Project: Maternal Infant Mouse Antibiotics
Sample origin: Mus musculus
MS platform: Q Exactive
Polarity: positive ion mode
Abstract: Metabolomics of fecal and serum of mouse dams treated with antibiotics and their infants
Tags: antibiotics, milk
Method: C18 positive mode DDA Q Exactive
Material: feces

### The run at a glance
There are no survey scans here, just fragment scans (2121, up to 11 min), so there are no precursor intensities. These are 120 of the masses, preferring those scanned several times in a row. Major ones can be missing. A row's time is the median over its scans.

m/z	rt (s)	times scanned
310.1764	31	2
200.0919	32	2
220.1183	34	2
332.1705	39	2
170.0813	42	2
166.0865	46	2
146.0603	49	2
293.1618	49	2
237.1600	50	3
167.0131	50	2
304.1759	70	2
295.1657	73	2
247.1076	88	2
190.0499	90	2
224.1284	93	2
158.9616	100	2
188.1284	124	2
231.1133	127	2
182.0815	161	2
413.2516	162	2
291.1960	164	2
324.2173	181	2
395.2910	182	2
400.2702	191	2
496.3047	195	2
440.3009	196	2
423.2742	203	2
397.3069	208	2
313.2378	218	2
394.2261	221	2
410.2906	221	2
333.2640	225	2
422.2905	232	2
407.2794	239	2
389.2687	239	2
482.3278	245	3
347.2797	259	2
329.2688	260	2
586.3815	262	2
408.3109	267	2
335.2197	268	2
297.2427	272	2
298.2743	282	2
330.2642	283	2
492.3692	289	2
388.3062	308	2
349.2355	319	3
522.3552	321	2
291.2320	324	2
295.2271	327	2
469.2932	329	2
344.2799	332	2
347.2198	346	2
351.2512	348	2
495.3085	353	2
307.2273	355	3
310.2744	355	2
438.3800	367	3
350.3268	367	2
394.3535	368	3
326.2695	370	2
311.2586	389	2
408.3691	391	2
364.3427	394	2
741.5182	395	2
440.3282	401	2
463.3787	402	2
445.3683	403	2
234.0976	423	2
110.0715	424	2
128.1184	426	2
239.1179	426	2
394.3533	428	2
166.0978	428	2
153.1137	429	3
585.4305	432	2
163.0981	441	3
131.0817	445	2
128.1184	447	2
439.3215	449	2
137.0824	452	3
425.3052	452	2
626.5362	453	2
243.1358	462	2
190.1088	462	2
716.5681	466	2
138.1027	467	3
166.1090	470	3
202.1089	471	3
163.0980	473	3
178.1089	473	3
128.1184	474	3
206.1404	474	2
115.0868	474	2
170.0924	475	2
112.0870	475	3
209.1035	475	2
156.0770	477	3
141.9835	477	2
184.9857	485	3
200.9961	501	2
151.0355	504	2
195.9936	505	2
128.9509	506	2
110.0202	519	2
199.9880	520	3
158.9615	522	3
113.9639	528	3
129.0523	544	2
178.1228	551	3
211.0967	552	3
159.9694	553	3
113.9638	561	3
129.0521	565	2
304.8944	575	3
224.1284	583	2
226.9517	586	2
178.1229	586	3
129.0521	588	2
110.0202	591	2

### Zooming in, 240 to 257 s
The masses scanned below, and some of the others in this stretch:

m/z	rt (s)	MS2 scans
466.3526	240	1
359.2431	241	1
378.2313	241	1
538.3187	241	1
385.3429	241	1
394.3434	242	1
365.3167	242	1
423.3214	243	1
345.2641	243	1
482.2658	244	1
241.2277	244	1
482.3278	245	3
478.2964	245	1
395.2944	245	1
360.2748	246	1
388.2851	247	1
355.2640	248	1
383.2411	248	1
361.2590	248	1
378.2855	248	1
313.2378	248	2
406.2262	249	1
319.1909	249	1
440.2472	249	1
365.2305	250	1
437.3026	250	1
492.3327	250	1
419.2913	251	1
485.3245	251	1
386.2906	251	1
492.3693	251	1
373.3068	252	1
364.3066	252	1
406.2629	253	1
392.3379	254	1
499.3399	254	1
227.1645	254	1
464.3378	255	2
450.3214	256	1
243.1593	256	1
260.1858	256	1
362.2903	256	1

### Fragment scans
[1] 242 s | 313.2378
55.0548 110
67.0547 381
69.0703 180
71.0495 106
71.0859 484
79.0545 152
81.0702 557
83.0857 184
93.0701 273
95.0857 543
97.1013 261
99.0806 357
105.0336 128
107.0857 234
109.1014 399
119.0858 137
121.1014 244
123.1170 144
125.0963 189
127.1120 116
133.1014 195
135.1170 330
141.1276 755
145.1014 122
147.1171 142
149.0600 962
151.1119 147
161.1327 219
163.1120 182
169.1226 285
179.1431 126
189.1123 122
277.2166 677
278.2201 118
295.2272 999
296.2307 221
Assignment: Level 3: related to FA 18:2;O, with +O (+15.9949 Da). (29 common, 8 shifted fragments) Ion C18H33O4+, neutral C18H32O4. Treat the relationship as a lead only.
Peak formulas, by exact mass:
  295.2272 C18H31O3+ loss of H2O
  277.2166 C18H29O2+ loss of 2 H2O
  179.1431 C12H19O+
  169.1226 C10H17O2+
  163.1120 C11H15O+
  161.1327 C12H17+
  151.1119 C10H15O+
  147.1171 C11H15+
  145.1014 C11H13+
  127.1120 C8H15O+
  125.0963 C8H13O+
  123.1170 C9H15+
  119.0858 C9H11+
  109.1014 C8H13+
  107.0857 C8H11+
  99.0806 C6H11O+
  97.1013 C7H13+
  95.0857 C7H11+
  93.0701 C7H9+
  83.0857 C6H11+
  81.0702 C6H9+
  79.0545 C6H7+
  71.0859 C5H11+
  71.0495 C4H7O+
  69.0703 C5H9+
  67.0547 C5H7+
  55.0548 C4H7+

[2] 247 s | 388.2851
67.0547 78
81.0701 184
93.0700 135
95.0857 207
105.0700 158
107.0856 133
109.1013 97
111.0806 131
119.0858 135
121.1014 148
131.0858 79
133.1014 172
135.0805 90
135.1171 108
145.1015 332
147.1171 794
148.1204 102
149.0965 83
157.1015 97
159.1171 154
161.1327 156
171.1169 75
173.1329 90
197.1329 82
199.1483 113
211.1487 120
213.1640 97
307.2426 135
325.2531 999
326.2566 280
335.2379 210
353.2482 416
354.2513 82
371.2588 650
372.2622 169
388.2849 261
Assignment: Composition C24H38NO3+; not identified further. Class: Steroids and steroid derivatives.
Peak formulas, by exact mass:
  388.2849 C24H38NO3+ precursor
  371.2588 C24H35O3+ loss of NH3
  353.2482 C24H33O2+ loss of H2O + NH3
  335.2379 C24H31O+ loss of 2 H2O + NH3
  325.2531 C23H33O+ loss of CH5NO2
  307.2426 C23H31+
  213.1640 C16H21+
  211.1487 C16H19+
  199.1483 C15H19+
  197.1329 C15H17+
  173.1329 C13H17+
  171.1169 C13H15+
  161.1327 C12H17+
  159.1171 C12H15+
  157.1015 C12H13+
  149.0965 C10H13O+
  147.1171 C11H15+
  145.1015 C11H13+
  135.0805 C9H11O+
  131.0858 C10H11+
  119.0858 C9H11+
  111.0806 C7H11O+
  109.1013 C8H13+
  107.0856 C8H11+
  105.0700 C8H9+
  95.0857 C7H11+
  93.0700 C7H9+
  81.0701 C6H9+
  67.0547 C5H7+

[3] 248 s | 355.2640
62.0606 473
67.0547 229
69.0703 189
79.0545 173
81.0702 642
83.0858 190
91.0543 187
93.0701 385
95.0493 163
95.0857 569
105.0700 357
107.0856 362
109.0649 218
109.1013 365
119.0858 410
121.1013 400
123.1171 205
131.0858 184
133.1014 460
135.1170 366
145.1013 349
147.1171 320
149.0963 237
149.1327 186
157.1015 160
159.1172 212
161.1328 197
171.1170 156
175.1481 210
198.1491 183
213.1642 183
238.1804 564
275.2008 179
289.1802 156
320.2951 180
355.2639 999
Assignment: Composition C24H35O2+; not identified further.
Peak formulas, by exact mass:
  355.2639 C24H35O2+ precursor
  275.2008 C18H27O2+ loss of C6H8
  213.1642 C16H21+
  175.1481 C13H19+
  171.1170 C13H15+
  161.1328 C12H17+
  159.1172 C12H15+
  157.1015 C12H13+
  149.1327 C11H17+
  149.0963 C10H13O+
  147.1171 C11H15+
  145.1013 C11H13+
  131.0858 C10H11+
  123.1171 C9H15+
  119.0858 C9H11+
  109.1013 C8H13+
  109.0649 C7H9O+
  107.0856 C8H11+
  105.0700 C8H9+
  95.0857 C7H11+
  95.0493 C6H7O+
  93.0701 C7H9+
  91.0543 C7H7+
  83.0858 C6H11+
  81.0702 C6H9+
  79.0545 C6H7+
  69.0703 C5H9+
  67.0547 C5H7+

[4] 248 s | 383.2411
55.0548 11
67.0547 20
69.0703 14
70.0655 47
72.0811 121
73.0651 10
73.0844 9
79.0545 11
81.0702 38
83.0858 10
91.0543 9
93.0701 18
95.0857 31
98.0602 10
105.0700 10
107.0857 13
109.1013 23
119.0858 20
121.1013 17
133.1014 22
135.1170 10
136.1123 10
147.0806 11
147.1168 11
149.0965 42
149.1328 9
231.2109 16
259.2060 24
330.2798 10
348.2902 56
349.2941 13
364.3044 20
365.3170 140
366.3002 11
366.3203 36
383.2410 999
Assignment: Low-mass fragments fit 149.1328 C11H17+, 149.0965 C10H13O+, 147.1168 C11H15+, 136.1123 C9H14N+, 119.0858 C9H11+, 109.1013 C8H13+, 107.0857 C8H11+, 105.0700 C8H9+, 98.0602 C5H8NO+, 95.0857 C7H11+, 93.0701 C7H9+, 91.0543 C7H7+, 83.0858 C6H11+, 81.0702 C6H9+, 79.0545 C6H7+, 73.0651 C4H9O+, 72.0811 C4H10N+, 70.0655 C4H8N+, 69.0703 C5H9+, 67.0547 C5H7+, 55.0548 C4H7+. No formula scored well. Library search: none.

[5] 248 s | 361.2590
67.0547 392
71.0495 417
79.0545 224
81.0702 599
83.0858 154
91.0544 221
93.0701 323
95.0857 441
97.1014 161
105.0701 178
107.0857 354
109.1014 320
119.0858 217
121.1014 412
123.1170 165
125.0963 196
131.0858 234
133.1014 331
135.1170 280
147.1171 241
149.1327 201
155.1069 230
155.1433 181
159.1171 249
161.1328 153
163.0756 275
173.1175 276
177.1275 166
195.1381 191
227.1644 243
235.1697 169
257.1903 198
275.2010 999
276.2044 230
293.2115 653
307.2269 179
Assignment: A weak lead: FA 18:1;O4 methyl ester, C19H36O6, [M+H]+.
Peak formulas, by exact mass:
  307.2269 C19H31O3+ loss of 3 H2O
  293.2115 C18H29O3+
  275.2010 C18H27O2+
  257.1903 C18H25O+
  227.1644 C13H23O3+
  195.1381 C12H19O2+
  177.1275 C12H17O+
  173.1175 C9H17O3+
  163.0756 C10H11O2+
  161.1328 C12H17+
  159.1171 C12H15+
  155.1433 C10H19O+
  155.1069 C9H15O2+
  149.1327 C11H17+
  147.1171 C11H15+
  131.0858 C10H11+
  125.0963 C8H13O+
  123.1170 C9H15+
  119.0858 C9H11+
  109.1014 C8H13+
  107.0857 C8H11+
  105.0701 C8H9+
  97.1014 C7H13+
  95.0857 C7H11+
  93.0701 C7H9+
  91.0544 C7H7+
  83.0858 C6H11+
  81.0702 C6H9+
  79.0545 C6H7+
  71.0495 C4H7O+
  67.0547 C5H7+

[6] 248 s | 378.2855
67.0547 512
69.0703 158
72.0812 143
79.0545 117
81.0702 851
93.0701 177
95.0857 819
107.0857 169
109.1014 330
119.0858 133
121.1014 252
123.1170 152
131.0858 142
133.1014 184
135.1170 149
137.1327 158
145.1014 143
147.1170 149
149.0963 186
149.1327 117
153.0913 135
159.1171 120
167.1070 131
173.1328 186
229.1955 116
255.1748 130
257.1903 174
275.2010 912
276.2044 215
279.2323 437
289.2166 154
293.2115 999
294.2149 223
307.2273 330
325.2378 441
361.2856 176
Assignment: Appears at about the same time as scan 5, and together they fit one molecule, C19H36O6, as [M+H]+ there and [M+NH4]+ here. The ion is then C19H40NO6+.
Peak formulas, by exact mass:
  325.2378 C19H33O4+ loss of 2 H2O + NH3
  307.2273 C19H31O3+
  293.2115 C18H29O3+
  289.2166 C19H29O2+
  279.2323 C18H31O2+
  275.2010 C18H27O2+
  229.1955 C17H25+
  173.1328 C13H17+
  167.1070 C10H15O2+
  159.1171 C12H15+
  153.0913 C9H13O2+
  149.1327 C11H17+
  149.0963 C10H13O+
  147.1170 C11H15+
  145.1014 C11H13+
  137.1327 C10H17+
  131.0858 C10H11+
  123.1170 C9H15+
  119.0858 C9H11+
  109.1014 C8H13+
  107.0857 C8H11+
  95.0857 C7H11+
  93.0701 C7H9+
  81.0702 C6H9+
  79.0545 C6H7+
  69.0703 C5H9+
  67.0547 C5H7+

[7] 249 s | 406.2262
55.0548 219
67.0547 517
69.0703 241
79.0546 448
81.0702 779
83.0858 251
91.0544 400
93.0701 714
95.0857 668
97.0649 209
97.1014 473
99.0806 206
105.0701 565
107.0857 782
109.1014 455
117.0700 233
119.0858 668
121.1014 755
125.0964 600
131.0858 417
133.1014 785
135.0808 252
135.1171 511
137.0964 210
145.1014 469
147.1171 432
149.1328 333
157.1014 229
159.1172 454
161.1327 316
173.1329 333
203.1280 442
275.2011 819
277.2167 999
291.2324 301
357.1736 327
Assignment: The ion is best explained as C19H36NO6S+.
Peak formulas, by exact mass:
  357.1736 C18H29O5S+
  277.2167 C18H29O2+
  275.2011 C18H27O2+
  203.1280 C10H19O4+
  173.1329 C13H17+
  161.1327 C12H17+
  159.1172 C12H15+
  157.1014 C12H13+
  149.1328 C11H17+
  147.1171 C11H15+
  145.1014 C11H13+
  137.0964 C9H13O+
  135.0808 C9H11O+
  131.0858 C10H11+
  125.0964 C8H13O+
  119.0858 C9H11+
  117.0700 C9H9+
  109.1014 C8H13+
  107.0857 C8H11+
  105.0701 C8H9+
  99.0806 C6H11O+
  97.1014 C7H13+
  97.0649 C6H9O+
  95.0857 C7H11+
  93.0701 C7H9+
  91.0544 C7H7+
  83.0858 C6H11+
  81.0702 C6H9+
  79.0546 C6H7+
  69.0703 C5H9+
  67.0547 C5H7+
  55.0548 C4H7+

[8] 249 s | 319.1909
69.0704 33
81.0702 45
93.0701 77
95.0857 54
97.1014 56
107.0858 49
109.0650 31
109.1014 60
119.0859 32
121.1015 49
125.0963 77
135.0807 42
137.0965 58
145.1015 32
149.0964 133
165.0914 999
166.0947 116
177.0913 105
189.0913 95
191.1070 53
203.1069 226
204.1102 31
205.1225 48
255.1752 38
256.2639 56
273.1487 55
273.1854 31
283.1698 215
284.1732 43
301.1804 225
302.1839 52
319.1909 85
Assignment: Composition C19H27O4+; not identified further.
Peak formulas, by exact mass:
  319.1909 C19H27O4+ precursor
  301.1804 C19H25O3+ loss of H2O
  283.1698 C19H23O2+ loss of 2 H2O
  273.1487 C17H21O3+ loss of C2H6O
  205.1225 C13H17O2+
  203.1069 C13H15O2+
  191.1070 C12H15O2+
  189.0913 C12H13O2+
  177.0913 C11H13O2+
  165.0914 C10H13O2+
  149.0964 C10H13O+
  137.0965 C9H13O+
  135.0807 C9H11O+
  125.0963 C8H13O+
  109.1014 C8H13+
  107.0858 C8H11+
  97.1014 C7H13+
  95.0857 C7H11+
  93.0701 C7H9+
  81.0702 C6H9+

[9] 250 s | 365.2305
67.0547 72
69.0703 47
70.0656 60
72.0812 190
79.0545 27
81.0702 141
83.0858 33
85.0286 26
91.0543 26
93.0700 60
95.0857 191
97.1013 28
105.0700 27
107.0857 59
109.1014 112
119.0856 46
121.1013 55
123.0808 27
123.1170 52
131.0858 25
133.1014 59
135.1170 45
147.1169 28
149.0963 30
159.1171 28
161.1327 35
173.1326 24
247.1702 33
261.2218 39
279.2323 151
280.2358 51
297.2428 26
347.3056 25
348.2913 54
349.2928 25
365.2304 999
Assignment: Low-mass fragments fit 173.1326 C13H17+, 161.1327 C12H17+, 159.1171 C12H15+, 149.0963 C10H13O+, 147.1169 C11H15+, 131.0858 C10H11+, 123.1170 C9H15+, 123.0808 C8H11O+, 119.0856 C9H11+, 109.1014 C8H13+, 107.0857 C8H11+, 105.0700 C8H9+, 97.1013 C7H13+, 95.0857 C7H11+, 93.0700 C7H9+, 91.0543 C7H7+, 85.0286 C4H5O2+, 83.0858 C6H11+, 81.0702 C6H9+, 79.0545 C6H7+, 72.0812 C4H10N+, 70.0656 C4H8N+, 69.0703 C5H9+, 67.0547 C5H7+. No formula scored well. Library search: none.

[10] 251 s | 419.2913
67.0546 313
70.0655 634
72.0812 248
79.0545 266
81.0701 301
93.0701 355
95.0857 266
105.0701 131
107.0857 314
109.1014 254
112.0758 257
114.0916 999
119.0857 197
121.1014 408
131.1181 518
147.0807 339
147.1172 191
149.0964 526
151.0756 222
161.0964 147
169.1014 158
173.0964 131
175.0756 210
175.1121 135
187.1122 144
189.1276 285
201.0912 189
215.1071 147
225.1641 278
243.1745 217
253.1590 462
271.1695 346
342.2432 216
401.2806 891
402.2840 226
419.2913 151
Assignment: Composition C24H39N2O4+; not identified further.
Peak formulas, by exact mass:
  419.2913 C24H39N2O4+ precursor
  401.2806 C24H37N2O3+ loss of H2O
  342.2432 C22H32NO2+ loss of C2H7NO2
  271.1695 C18H23O2+
  243.1745 C17H23O+
  225.1641 C17H21+
  215.1071 C14H15O2+
  201.0912 C13H13O2+
  189.1276 C13H17O+
  187.1122 C13H15O+
  175.1121 C12H15O+
  175.0756 C11H11O2+
  173.0964 C12H13O+
  169.1014 C13H13+
  161.0964 C11H13O+
  151.0756 C9H11O2+
  149.0964 C10H13O+
  147.1172 C11H15+
  147.0807 C10H11O+
  131.1181 C6H15N2O+
  119.0857 C9H11+
  114.0916 C6H12NO+
  112.0758 C6H10NO+
  109.1014 C8H13+
  107.0857 C8H11+
  105.0701 C8H9+
  95.0857 C7H11+
  93.0701 C7H9+
  81.0701 C6H9+
  79.0545 C6H7+
  72.0812 C4H10N+
  70.0655 C4H8N+
  67.0546 C5H7+

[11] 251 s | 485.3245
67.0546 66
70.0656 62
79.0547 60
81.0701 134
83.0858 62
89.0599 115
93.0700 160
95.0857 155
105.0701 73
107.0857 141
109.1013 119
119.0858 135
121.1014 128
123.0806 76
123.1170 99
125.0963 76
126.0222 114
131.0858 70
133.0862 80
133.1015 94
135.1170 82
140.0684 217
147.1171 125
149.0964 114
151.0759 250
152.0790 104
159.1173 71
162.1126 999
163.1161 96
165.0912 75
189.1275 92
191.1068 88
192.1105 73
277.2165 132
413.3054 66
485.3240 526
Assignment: Low-mass fragments fit 162.1126 C7H16NO3+, 159.1173 C12H15+, 151.0759 C9H11O2+, 149.0964 C10H13O+, 147.1171 C11H15+, 131.0858 C10H11+, 125.0963 C8H13O+, 123.1170 C9H15+, 123.0806 C8H11O+, 119.0858 C9H11+, 109.1013 C8H13+, 107.0857 C8H11+, 105.0701 C8H9+, 95.0857 C7H11+, 93.0700 C7H9+, 89.0599 C4H9O2+, 83.0858 C6H11+, 81.0701 C6H9+, 79.0547 C6H7+, 70.0656 C4H8N+, 67.0546 C5H7+. No formula scored well. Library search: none.

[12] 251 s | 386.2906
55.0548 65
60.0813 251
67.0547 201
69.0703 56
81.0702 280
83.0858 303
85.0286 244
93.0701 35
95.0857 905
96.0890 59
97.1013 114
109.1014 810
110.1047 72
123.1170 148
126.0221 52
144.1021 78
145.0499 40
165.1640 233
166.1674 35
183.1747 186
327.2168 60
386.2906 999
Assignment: Composition C21H40NO5+; not identified further.
Peak formulas, by exact mass:
  386.2906 C21H40NO5+ precursor
  327.2168 C18H31O5+ loss of C3H9N
  183.1747 C12H23O+
  165.1640 C12H21+
  145.0499 C6H9O4+
  144.1021 C7H14NO2+
  123.1170 C9H15+
  109.1014 C8H13+
  97.1013 C7H13+
  95.0857 C7H11+
  85.0286 C4H5O2+
  83.0858 C6H11+
  81.0702 C6H9+
  69.0703 C5H9+
  67.0547 C5H7+
  60.0813 C3H10N+
  55.0548 C4H7+

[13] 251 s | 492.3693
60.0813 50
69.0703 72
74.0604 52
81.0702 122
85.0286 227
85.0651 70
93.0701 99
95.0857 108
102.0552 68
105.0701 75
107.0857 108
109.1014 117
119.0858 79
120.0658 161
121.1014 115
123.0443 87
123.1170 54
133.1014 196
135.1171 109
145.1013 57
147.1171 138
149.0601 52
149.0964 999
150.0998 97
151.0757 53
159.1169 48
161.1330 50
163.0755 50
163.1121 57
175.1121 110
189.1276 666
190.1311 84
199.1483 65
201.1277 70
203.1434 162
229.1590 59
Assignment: Best ion formula, uncertain: C29H50NO5+.
Peak formulas, by exact mass:
  229.1590 C16H21O+
  203.1434 C14H19O+
  201.1277 C14H17O+
  199.1483 C15H19+
  189.1276 C13H17O+
  175.1121 C12H15O+
  163.1121 C11H15O+
  163.0755 C10H11O2+
  161.1330 C12H17+
  159.1169 C12H15+
  151.0757 C9H11O2+
  149.0964 C10H13O+
  149.0601 C9H9O2+
  147.1171 C11H15+
  145.1013 C11H13+
  123.1170 C9H15+
  123.0443 C7H7O2+
  119.0858 C9H11+
  109.1014 C8H13+
  107.0857 C8H11+
  105.0701 C8H9+
  95.0857 C7H11+
  93.0701 C7H9+
  85.0651 C5H9O+
  85.0286 C4H5O2+
  81.0702 C6H9+
  69.0703 C5H9+

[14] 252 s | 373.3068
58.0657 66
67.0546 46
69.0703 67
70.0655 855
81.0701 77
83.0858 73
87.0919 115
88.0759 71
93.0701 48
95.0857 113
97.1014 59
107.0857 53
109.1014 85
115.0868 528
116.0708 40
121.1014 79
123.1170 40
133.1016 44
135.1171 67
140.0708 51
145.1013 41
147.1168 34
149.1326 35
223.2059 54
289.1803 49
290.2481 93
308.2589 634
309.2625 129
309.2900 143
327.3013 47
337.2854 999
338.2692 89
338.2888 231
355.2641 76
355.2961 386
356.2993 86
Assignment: Likely formula C20H40N2O4 ([M+H]+, ion C20H41N2O4+).
Peak formulas, by exact mass:
  355.2961 C20H39N2O3+ loss of H2O
  338.2692 C20H36NO3+ loss of H2O + NH3
  337.2854 C20H37N2O2+ loss of 2 H2O
  327.3013 C19H39N2O2+ loss of CH2O2
  309.2900 C19H37N2O+ loss of CH2O2 + H2O
  308.2589 C19H34NO2+
  290.2481 C19H32NO+
  223.2059 C15H27O+
  145.1013 C11H13+
  140.0708 C7H10NO2+
  123.1170 C9H15+
  115.0868 C5H11N2O+
  109.1014 C8H13+
  107.0857 C8H11+
  97.1014 C7H13+
  95.0857 C7H11+
  93.0701 C7H9+
  88.0759 C4H10NO+
  87.0919 C4H11N2+
  83.0858 C6H11+
  81.0701 C6H9+
  70.0655 C4H8N+
  69.0703 C5H9+
  67.0546 C5H7+
  58.0657 C3H8N+

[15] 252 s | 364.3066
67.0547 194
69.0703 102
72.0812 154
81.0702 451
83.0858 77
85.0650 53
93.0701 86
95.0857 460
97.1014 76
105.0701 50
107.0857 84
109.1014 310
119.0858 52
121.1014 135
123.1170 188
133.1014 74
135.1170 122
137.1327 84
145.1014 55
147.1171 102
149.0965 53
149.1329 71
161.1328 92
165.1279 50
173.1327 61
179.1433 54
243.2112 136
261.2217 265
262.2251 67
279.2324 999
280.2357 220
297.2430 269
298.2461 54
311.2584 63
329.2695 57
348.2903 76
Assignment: Likely formula C19H38O5 ([M+NH4]+, ion C19H42NO5+). Class: Fatty Acyls.
Peak formulas, by exact mass:
  329.2695 C19H37O4+ loss of H2O + NH3
  311.2584 C19H35O3+ loss of 2 H2O + NH3
  297.2430 C18H33O3+
  279.2324 C18H31O2+
  261.2217 C18H29O+
  179.1433 C12H19O+
  173.1327 C13H17+
  165.1279 C11H17O+
  161.1328 C12H17+
  149.1329 C11H17+
  149.0965 C10H13O+
  147.1171 C11H15+
  145.1014 C11H13+
  137.1327 C10H17+
  123.1170 C9H15+
  119.0858 C9H11+
  109.1014 C8H13+
  107.0857 C8H11+
  105.0701 C8H9+
  97.1014 C7H13+
  95.0857 C7H11+
  93.0701 C7H9+
  85.0650 C5H9O+
  83.0858 C6H11+
  81.0702 C6H9+
  69.0703 C5H9+
  67.0547 C5H7+

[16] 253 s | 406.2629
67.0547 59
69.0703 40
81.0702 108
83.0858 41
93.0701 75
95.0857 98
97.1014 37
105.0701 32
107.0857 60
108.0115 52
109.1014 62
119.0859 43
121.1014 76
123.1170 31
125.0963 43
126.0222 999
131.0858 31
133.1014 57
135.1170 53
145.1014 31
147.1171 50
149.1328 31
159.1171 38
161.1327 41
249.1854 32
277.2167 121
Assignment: Likely formula C20H39NO5S ([M+H]+, ion C20H40NO5S+). Class: Fatty Acyls.
Peak formulas, by exact mass:
  277.2167 C18H29O2+
  161.1327 C12H17+
  147.1171 C11H15+
  126.0222 C2H8NO3S+
  125.0963 C8H13O+
  119.0859 C9H11+
  109.1014 C8H13+
  108.0115 C2H6NO2S+
  107.0857 C8H11+
  95.0857 C7H11+
  93.0701 C7H9+
  83.0858 C6H11+
  81.0702 C6H9+
  69.0703 C5H9+
  67.0547 C5H7+

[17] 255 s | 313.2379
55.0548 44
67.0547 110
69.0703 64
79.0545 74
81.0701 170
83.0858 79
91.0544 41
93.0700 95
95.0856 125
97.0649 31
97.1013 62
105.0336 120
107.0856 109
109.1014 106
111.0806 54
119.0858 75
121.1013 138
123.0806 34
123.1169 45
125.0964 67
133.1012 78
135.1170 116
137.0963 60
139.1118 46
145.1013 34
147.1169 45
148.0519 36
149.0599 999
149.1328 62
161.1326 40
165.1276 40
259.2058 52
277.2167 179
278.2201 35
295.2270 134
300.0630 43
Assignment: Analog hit: FA 18:1;O2 | [M+H]+ | delta -2.0157 | -H2. (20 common, 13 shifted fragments) Formula C18H32O4, [M+H]+. The scaffold is a hypothesis.
Peak formulas, by exact mass:
  277.2167 C18H29O2+ loss of 2 H2O
  259.2058 C18H27O+ loss of 3 H2O
  165.1276 C11H17O+
  161.1326 C12H17+
  149.1328 C11H17+
  149.0599 C9H9O2+
  147.1169 C11H15+
  145.1013 C11H13+
  123.1169 C9H15+
  119.0858 C9H11+
  111.0806 C7H11O+
  109.1014 C8H13+
  107.0856 C8H11+
  105.0336 C7H5O+
  97.1013 C7H13+
  97.0649 C6H9O+
  95.0856 C7H11+
  93.0700 C7H9+
  91.0544 C7H7+
  83.0858 C6H11+
  81.0701 C6H9+
  79.0545 C6H7+
  69.0703 C5H9+
  67.0547 C5H7+
  55.0548 C4H7+

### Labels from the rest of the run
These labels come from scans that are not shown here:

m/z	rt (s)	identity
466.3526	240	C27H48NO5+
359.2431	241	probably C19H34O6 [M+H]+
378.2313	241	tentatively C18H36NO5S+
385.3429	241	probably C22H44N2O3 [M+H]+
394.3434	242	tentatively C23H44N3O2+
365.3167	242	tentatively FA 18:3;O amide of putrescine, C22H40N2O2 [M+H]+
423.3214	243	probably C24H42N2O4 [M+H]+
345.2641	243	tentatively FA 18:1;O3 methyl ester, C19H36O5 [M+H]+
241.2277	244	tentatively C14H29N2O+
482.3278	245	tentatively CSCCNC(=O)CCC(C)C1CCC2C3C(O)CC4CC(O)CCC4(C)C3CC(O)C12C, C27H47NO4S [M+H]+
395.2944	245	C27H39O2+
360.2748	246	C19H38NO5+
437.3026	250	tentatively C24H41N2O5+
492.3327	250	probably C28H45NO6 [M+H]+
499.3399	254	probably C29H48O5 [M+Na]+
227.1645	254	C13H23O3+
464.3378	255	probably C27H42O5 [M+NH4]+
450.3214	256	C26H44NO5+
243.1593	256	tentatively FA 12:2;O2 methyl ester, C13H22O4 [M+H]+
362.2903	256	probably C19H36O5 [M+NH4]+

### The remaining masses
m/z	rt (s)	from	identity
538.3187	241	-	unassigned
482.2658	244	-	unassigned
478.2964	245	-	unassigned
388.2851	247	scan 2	C24H38NO3+
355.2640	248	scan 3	C24H35O2+
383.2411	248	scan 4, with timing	probably [M+Na]+ of the molecule that gives 361.2590 (tentatively FA 18:1;O4 methyl ester)
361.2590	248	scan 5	tentatively FA 18:1;O4 methyl ester, C19H36O6 [M+H]+
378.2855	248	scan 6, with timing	probably [M+NH4]+ of the molecule that gives 361.2590 (tentatively FA 18:1;O4 methyl ester)
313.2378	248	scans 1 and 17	probably C18H32O4 [M+H]+
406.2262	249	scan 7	C19H36NO6S+
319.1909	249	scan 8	C19H27O4+
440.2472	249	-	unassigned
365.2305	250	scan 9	unassigned
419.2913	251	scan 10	C24H39N2O4+
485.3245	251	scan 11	unassigned
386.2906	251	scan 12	C21H40NO5+
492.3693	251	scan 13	tentatively C29H50NO5+
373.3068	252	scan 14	probably C20H40N2O4 [M+H]+
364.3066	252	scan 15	probably C19H38O5 [M+NH4]+
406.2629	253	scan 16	probably C20H39NO5S [M+H]+
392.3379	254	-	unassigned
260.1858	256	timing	probably [M+NH4]+ of the molecule that gives 243.1593 (tentatively FA 12:2;O2 methyl ester)

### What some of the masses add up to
- At 248 s, 3 masses probably come from one molecule, tentatively FA 18:1;O4 methyl ester (C19H36O6): 361.2590 [M+H]+, 383.2411 [M+Na]+ and 378.2855 [M+NH4]+.
- At 256 s, 2 masses probably come from one molecule, tentatively FA 12:2;O2 methyl ester (C13H22O4): 243.1593 [M+H]+ and 260.1858 [M+NH4]+.